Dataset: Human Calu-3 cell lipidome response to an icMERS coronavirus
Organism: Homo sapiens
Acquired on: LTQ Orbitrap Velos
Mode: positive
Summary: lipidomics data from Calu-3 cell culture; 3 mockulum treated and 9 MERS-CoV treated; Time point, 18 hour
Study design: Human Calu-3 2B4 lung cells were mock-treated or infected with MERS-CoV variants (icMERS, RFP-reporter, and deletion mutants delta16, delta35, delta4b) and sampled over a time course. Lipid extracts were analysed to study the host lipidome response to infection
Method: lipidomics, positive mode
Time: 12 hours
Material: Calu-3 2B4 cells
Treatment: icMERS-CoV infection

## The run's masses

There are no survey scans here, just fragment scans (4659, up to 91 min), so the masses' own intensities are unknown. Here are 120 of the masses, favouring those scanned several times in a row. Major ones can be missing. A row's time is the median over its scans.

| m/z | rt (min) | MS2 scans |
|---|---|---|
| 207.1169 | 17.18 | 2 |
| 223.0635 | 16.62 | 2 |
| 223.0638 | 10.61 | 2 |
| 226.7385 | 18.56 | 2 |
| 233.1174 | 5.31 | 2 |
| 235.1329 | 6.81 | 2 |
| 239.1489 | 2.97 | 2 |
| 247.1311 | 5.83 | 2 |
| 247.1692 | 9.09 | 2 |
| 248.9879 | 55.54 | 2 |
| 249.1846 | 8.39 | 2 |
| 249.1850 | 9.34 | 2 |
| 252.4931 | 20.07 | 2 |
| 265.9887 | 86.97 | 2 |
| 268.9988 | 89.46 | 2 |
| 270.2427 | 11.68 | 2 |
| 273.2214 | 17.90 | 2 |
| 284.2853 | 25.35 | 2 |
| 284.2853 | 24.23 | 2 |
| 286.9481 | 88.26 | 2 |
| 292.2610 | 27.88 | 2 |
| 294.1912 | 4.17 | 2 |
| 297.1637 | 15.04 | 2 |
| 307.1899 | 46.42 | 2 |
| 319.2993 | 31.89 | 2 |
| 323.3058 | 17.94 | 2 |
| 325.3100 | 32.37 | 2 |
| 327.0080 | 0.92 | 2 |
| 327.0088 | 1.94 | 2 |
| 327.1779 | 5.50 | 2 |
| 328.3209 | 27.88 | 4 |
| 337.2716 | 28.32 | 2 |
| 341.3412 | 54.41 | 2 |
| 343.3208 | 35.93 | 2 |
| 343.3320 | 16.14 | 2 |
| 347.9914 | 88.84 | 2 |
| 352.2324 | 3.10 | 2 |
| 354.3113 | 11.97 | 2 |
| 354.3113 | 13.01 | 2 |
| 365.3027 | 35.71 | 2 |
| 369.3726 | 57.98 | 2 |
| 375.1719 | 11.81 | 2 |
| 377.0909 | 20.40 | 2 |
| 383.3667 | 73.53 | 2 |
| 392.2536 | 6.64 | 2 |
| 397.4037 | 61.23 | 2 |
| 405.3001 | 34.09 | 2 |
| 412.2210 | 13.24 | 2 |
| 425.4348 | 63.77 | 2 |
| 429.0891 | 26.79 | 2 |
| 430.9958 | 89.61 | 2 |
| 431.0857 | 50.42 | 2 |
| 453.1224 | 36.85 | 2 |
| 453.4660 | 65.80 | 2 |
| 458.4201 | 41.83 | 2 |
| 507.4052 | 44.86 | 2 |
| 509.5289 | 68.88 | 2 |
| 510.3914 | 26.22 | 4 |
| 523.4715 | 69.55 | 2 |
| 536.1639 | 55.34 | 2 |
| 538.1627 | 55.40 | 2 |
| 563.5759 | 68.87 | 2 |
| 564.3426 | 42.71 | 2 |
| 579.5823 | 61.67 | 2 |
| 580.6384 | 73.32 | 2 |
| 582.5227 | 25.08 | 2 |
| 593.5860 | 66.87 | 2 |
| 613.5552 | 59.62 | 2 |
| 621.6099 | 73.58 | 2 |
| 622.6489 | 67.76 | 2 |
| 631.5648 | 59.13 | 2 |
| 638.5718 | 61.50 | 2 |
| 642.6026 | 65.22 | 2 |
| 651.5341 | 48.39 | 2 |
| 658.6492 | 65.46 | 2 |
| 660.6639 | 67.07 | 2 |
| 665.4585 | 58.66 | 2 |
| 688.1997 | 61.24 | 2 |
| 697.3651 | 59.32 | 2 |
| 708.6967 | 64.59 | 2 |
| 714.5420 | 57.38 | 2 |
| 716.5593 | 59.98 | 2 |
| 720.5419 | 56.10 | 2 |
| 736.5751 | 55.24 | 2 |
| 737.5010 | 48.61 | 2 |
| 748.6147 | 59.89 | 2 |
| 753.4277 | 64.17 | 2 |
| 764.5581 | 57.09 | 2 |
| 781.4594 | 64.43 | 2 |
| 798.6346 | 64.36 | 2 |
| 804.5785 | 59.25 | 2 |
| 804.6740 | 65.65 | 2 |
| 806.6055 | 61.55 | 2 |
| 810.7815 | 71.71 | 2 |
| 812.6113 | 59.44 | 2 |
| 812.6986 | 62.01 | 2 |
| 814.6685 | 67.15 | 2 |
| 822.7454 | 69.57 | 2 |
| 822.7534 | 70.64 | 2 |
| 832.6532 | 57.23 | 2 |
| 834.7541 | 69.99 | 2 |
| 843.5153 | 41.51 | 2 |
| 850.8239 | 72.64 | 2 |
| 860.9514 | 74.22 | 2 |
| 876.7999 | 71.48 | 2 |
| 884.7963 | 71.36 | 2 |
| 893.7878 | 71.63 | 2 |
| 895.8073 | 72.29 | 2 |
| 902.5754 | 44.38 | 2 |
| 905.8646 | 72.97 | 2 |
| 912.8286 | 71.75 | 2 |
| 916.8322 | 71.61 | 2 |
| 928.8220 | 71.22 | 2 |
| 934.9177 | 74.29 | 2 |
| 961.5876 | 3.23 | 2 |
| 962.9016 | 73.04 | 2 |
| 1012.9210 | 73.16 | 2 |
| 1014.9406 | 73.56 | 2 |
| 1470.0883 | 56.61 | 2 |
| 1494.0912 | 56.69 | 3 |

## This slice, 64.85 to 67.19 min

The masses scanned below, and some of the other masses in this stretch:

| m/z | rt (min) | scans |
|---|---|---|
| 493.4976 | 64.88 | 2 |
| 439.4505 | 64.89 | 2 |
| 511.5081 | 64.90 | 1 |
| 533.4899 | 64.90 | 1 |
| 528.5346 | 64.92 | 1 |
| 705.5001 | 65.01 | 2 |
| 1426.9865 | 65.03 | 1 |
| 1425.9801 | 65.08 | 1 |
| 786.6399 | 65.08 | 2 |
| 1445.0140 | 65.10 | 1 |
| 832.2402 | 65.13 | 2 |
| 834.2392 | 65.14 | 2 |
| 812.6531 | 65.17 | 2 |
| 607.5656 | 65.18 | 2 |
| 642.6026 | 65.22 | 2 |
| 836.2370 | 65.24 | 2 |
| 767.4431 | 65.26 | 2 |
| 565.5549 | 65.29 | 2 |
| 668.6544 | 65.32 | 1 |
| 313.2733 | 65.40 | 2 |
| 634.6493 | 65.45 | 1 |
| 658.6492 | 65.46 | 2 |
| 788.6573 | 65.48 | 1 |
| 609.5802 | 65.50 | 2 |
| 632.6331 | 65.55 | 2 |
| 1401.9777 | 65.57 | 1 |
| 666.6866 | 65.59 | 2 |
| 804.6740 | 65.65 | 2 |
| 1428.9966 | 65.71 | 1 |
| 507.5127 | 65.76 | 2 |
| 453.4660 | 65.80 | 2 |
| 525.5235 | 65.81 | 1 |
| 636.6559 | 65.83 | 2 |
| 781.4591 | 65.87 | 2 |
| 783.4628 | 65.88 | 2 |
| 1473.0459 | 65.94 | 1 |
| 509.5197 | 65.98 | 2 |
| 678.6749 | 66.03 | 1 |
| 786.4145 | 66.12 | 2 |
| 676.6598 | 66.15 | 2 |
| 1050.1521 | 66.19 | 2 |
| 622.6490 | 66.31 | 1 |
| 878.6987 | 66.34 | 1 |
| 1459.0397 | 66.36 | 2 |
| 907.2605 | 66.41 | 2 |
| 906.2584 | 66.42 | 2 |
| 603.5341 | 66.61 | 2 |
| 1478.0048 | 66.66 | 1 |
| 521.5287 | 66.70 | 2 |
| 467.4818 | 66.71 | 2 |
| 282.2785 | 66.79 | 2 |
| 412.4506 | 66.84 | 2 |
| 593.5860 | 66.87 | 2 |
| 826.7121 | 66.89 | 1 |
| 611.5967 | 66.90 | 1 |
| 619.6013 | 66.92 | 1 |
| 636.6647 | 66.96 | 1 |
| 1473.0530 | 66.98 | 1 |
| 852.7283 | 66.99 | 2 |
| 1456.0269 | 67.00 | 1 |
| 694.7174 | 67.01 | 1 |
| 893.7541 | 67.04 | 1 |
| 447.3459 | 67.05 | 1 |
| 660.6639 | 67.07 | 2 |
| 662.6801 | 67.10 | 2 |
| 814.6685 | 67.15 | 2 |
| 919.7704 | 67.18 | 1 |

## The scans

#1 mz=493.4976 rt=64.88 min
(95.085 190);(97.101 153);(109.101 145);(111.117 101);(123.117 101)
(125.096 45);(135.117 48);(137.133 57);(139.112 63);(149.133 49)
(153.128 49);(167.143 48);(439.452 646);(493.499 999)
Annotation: Tentative composition C33H65O2+. This scan alone may not settle the call. Confidence 0.72.
Fragment ions: 493.499 precursor; 439.452 C29H59O2+ (loss of C4H6); 167.143 C11H19O+; 153.128 C10H17O+; 149.133 C11H17+; 139.112 C9H15O+; 137.133 C10H17+; 135.117 C10H15+; 125.096 C8H13O+; 123.117 C9H15+; 111.117 C8H15+; 109.101 C8H13+; 97.101 C7H13+; 95.085 C7H11+

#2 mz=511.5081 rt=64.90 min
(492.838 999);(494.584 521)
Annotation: Composition C33H67O3+; not identified further. This scan alone may not settle the call.

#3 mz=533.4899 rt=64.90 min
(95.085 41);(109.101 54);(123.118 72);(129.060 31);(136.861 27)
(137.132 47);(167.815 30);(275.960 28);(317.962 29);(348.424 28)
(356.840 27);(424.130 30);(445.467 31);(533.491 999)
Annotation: Composition C33H66NaO3+; not identified further. This ion alone may not settle the call.

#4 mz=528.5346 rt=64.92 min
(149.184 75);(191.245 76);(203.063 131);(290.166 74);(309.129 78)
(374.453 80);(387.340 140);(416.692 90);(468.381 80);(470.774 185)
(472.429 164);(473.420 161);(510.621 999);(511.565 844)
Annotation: Tentative composition C33H70NO3+. This scan alone may not settle the call.

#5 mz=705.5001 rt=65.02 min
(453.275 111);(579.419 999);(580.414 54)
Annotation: Tentative composition C45H70O4P+. This scan alone may not settle the call. Some main peaks are unassigned, so the spectrum may be mixed.

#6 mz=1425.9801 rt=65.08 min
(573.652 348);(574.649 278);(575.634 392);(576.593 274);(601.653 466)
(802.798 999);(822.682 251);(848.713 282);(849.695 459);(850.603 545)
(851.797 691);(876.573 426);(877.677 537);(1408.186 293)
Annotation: Tentative composition C79H143O17P2+. This ion alone may not settle the call. Some main peaks are unassigned, so the spectrum may be mixed.

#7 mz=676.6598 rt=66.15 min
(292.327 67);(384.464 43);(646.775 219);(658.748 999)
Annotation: Composition C44H86NO3+; not identified further. This scan alone may not settle the call. Some main peaks are unassigned, so the spectrum may be mixed.

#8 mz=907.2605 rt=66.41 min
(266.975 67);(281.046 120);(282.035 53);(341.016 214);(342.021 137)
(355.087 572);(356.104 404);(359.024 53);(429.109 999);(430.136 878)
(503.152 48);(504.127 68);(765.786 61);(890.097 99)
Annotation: Reads as siloxane background ion. This scan alone may not settle the call. Confidence 0.93.

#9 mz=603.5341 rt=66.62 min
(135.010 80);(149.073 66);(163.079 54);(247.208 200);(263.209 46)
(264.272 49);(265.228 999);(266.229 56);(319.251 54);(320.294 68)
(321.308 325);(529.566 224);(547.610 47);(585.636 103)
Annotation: Tentative composition C39H71O4+.

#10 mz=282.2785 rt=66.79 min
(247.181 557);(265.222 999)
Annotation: Tentative composition C18H36NO+. Some main peaks are unassigned, so the spectrum may be mixed.

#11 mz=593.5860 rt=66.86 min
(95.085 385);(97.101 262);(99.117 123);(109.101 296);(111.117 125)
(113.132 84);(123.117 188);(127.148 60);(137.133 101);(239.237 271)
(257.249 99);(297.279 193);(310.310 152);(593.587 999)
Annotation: Tentative composition C39H77O3+. This scan alone may not settle the call. Confidence 0.71.
Fragment ions: 593.587 precursor; 297.279 C19H37O2+; 257.249 C16H33O2+; 239.237 C16H31O+; 137.133 C10H17+; 127.148 C9H19+; 123.117 C9H15+; 113.132 C8H17+; 111.117 C8H15+; 109.101 C8H13+; 99.117 C7H15+; 97.101 C7H13+; 95.085 C7H11+

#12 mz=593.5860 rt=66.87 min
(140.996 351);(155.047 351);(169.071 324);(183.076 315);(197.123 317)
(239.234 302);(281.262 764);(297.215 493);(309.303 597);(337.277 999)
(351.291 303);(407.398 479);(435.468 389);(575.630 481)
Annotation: Tentative composition C39H77O3+. This scan alone may not settle the call. Some main peaks are unassigned, so the spectrum may be mixed.

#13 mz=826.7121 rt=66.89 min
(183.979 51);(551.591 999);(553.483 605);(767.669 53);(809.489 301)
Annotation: Composition C49H96NO8+; not identified further. This scan alone may not settle the call. Some main peaks are unassigned, so the spectrum may be mixed.

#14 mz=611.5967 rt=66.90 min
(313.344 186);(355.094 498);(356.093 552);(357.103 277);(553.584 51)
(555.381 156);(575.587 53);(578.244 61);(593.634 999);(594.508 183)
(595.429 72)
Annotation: Tentative composition C39H79O4+. This scan alone may not settle the call. Some main peaks are unassigned, so the spectrum may be mixed.

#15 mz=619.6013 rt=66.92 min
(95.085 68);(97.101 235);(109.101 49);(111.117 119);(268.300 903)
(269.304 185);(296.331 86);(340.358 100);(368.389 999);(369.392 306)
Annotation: By mass alone: 111.117 C8H15+, 97.101 C7H13+, 95.085 C7H11+. No confident formula. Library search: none.

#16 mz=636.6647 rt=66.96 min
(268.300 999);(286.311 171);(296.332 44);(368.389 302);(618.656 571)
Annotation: Tentatively N-[(2S,3R)-3-hydroxyoctadecan-2-yl]tetracosanamide, CCCCCCCCCCCCCCCCCCCCCCCC(=O)NC(C)C(O)CCCCCCCCCCCCCCC or a related isomer (C42H85NO2, [M+H]+). Confidence 0.53.
Fragment ions: 618.656 C42H84NO+ (loss of H2O); 368.389 C24H50NO+; 296.332 C20H42N+; 286.311 C18H40NO+; 268.300 C18H38N+

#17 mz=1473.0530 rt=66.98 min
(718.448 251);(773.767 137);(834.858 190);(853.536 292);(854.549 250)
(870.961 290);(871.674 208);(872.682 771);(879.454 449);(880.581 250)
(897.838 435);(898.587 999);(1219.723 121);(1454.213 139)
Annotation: Tentative composition C81H152NO17P2+. Some main peaks are unassigned, so the spectrum may be mixed.

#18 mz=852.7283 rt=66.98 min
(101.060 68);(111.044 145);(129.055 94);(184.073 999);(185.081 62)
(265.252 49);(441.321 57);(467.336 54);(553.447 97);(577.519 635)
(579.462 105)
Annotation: By mass alone: 129.055 C6H9O3+, 111.044 C6H7O2+, 101.060 C5H9O2+. No confident formula. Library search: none.

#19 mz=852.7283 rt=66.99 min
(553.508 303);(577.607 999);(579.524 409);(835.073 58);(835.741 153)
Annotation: Tentative composition C51H98NO8+. This scan alone may not settle the call. Some main peaks are unassigned, so the spectrum may be mixed.

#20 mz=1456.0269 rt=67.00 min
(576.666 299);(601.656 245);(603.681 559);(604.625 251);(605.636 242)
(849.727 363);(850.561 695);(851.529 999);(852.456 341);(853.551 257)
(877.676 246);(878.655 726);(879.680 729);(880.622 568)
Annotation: Tentative composition C81H149O17P2+. This ion alone may not settle the call. Some main peaks are unassigned, so the spectrum may be mixed.

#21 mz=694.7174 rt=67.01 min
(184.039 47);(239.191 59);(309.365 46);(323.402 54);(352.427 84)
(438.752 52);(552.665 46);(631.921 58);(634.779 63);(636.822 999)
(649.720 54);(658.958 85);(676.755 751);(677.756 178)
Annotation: Reads as inorganic or metal-containing ion. Confidence 0.65.

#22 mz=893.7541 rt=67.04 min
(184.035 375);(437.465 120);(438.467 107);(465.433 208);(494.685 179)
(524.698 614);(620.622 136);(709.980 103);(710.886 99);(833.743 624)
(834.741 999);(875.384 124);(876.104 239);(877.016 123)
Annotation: Tentative composition C53H101N2O8+. This ion alone may not settle the call.

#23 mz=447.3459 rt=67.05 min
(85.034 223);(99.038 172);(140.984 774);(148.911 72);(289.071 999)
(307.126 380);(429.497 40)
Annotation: Tentative composition C28H47O4+. This scan alone may not settle the call. Some main peaks are unassigned, so the spectrum may be mixed.

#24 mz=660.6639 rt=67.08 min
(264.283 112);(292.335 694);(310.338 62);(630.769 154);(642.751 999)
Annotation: Composition C44H86NO2+; not identified further. This scan alone may not settle the call. Some main peaks are unassigned, so the spectrum may be mixed.

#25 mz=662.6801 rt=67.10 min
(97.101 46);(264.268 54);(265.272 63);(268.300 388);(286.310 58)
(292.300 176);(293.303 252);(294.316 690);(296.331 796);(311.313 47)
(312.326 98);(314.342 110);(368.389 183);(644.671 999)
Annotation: Tentative composition C44H88NO2+. This scan alone may not settle the call. Confidence 0.70.
Fragment ions: 644.671 C44H86NO+ (loss of H2O); 368.389 C24H50NO+; 314.342 C20H44NO+; 312.326 C20H42NO+; 296.331 C20H42N+; 294.316 C20H40N+; 292.300 C20H38N+; 286.310 C18H40NO+; 268.300 C18H38N+; 264.268 C18H34N+; 97.101 C7H13+

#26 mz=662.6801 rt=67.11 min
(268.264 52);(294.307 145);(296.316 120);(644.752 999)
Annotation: Tentative composition C44H88NO2+. Some main peaks are unassigned, so the spectrum may be mixed.

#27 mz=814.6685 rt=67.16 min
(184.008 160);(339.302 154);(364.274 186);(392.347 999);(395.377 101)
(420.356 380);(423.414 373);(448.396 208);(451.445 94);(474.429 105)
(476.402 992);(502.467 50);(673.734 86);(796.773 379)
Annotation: Composition C47H93NO7P+; not identified further. This scan alone may not settle the call.

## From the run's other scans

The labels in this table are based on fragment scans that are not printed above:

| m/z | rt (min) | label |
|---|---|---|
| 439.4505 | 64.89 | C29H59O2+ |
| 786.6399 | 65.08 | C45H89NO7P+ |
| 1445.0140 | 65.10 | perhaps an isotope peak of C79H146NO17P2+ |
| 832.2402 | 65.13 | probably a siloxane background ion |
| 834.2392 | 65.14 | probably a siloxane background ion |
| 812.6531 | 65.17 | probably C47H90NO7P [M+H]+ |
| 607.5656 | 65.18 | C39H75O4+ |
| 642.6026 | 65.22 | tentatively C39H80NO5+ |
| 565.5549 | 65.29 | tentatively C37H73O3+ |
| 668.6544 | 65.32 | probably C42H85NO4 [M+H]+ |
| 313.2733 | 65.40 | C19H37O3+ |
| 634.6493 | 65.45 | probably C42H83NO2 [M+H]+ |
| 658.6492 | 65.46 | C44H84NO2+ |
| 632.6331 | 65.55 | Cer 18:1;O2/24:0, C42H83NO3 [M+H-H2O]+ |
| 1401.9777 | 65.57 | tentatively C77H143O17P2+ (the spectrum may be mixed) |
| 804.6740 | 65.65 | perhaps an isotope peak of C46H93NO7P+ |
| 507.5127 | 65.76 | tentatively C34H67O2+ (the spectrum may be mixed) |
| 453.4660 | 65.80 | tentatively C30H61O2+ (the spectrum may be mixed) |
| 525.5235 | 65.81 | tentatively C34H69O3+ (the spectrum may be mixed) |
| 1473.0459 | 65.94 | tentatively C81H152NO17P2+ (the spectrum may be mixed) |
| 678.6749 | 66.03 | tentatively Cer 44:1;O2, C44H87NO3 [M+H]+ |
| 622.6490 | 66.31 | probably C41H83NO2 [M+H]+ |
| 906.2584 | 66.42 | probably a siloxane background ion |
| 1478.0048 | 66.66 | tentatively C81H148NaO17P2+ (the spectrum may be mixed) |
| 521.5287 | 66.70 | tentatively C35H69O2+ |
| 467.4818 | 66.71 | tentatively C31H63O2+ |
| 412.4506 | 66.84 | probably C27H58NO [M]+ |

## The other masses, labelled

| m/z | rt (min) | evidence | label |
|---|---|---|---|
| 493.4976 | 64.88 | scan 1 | tentatively C33H65O2+ |
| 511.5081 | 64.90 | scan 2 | probably C33H67O3+ |
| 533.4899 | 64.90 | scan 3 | probably C33H66NaO3+ |
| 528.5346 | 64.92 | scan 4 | tentatively C33H70NO3+ |
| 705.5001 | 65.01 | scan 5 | tentatively C45H70O4P+ (the spectrum may be mixed) |
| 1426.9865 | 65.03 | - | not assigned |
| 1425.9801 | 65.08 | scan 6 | tentatively C79H143O17P2+ (the spectrum may be mixed) |
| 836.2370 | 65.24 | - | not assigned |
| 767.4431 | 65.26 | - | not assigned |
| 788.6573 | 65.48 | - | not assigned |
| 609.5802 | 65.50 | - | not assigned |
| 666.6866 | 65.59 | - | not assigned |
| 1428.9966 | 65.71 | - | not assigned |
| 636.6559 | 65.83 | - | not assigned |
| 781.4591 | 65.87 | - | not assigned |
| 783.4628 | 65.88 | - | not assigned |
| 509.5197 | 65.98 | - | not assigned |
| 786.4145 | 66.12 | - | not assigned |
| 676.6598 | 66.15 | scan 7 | probably C44H86NO3+ (the spectrum may be mixed) |
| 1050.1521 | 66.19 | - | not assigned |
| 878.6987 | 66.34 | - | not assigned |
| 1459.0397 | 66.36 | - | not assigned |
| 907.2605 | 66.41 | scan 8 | probably a siloxane background ion |
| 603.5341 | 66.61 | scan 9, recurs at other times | tentatively C39H71O4+ (perhaps background, or a peak's tail) |
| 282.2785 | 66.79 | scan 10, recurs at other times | tentatively C18H36NO+ (the spectrum may be mixed) (perhaps background, or a peak's tail) |
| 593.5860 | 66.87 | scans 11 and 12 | tentatively C39H77O3+ |
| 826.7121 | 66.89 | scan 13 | probably C49H96NO8+ (the spectrum may be mixed) |
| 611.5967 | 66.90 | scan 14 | tentatively C39H79O4+ (the spectrum may be mixed) |
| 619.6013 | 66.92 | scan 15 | not assigned |
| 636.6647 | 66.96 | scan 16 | tentatively N-[(2S,3R)-3-hydroxyoctadecan-2-yl]tetracosanamide or an isomer, C42H85NO2 [M+H]+ |
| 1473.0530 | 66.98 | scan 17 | tentatively C81H152NO17P2+ (the spectrum may be mixed) |
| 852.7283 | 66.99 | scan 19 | tentatively C51H98NO8+ (the spectrum may be mixed) |
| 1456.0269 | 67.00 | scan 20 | tentatively C81H149O17P2+ (the spectrum may be mixed) |
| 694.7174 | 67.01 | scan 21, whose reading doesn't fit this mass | not assigned |
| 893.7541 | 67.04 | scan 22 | tentatively C53H101N2O8+ |
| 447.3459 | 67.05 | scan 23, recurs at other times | tentatively C28H47O4+ (the spectrum may be mixed) (perhaps background, or a peak's tail) |
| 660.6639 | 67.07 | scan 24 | probably C44H86NO2+ (the spectrum may be mixed) |
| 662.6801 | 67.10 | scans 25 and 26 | tentatively C44H88NO2+ |
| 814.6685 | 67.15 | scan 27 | probably C47H93NO7P+ |
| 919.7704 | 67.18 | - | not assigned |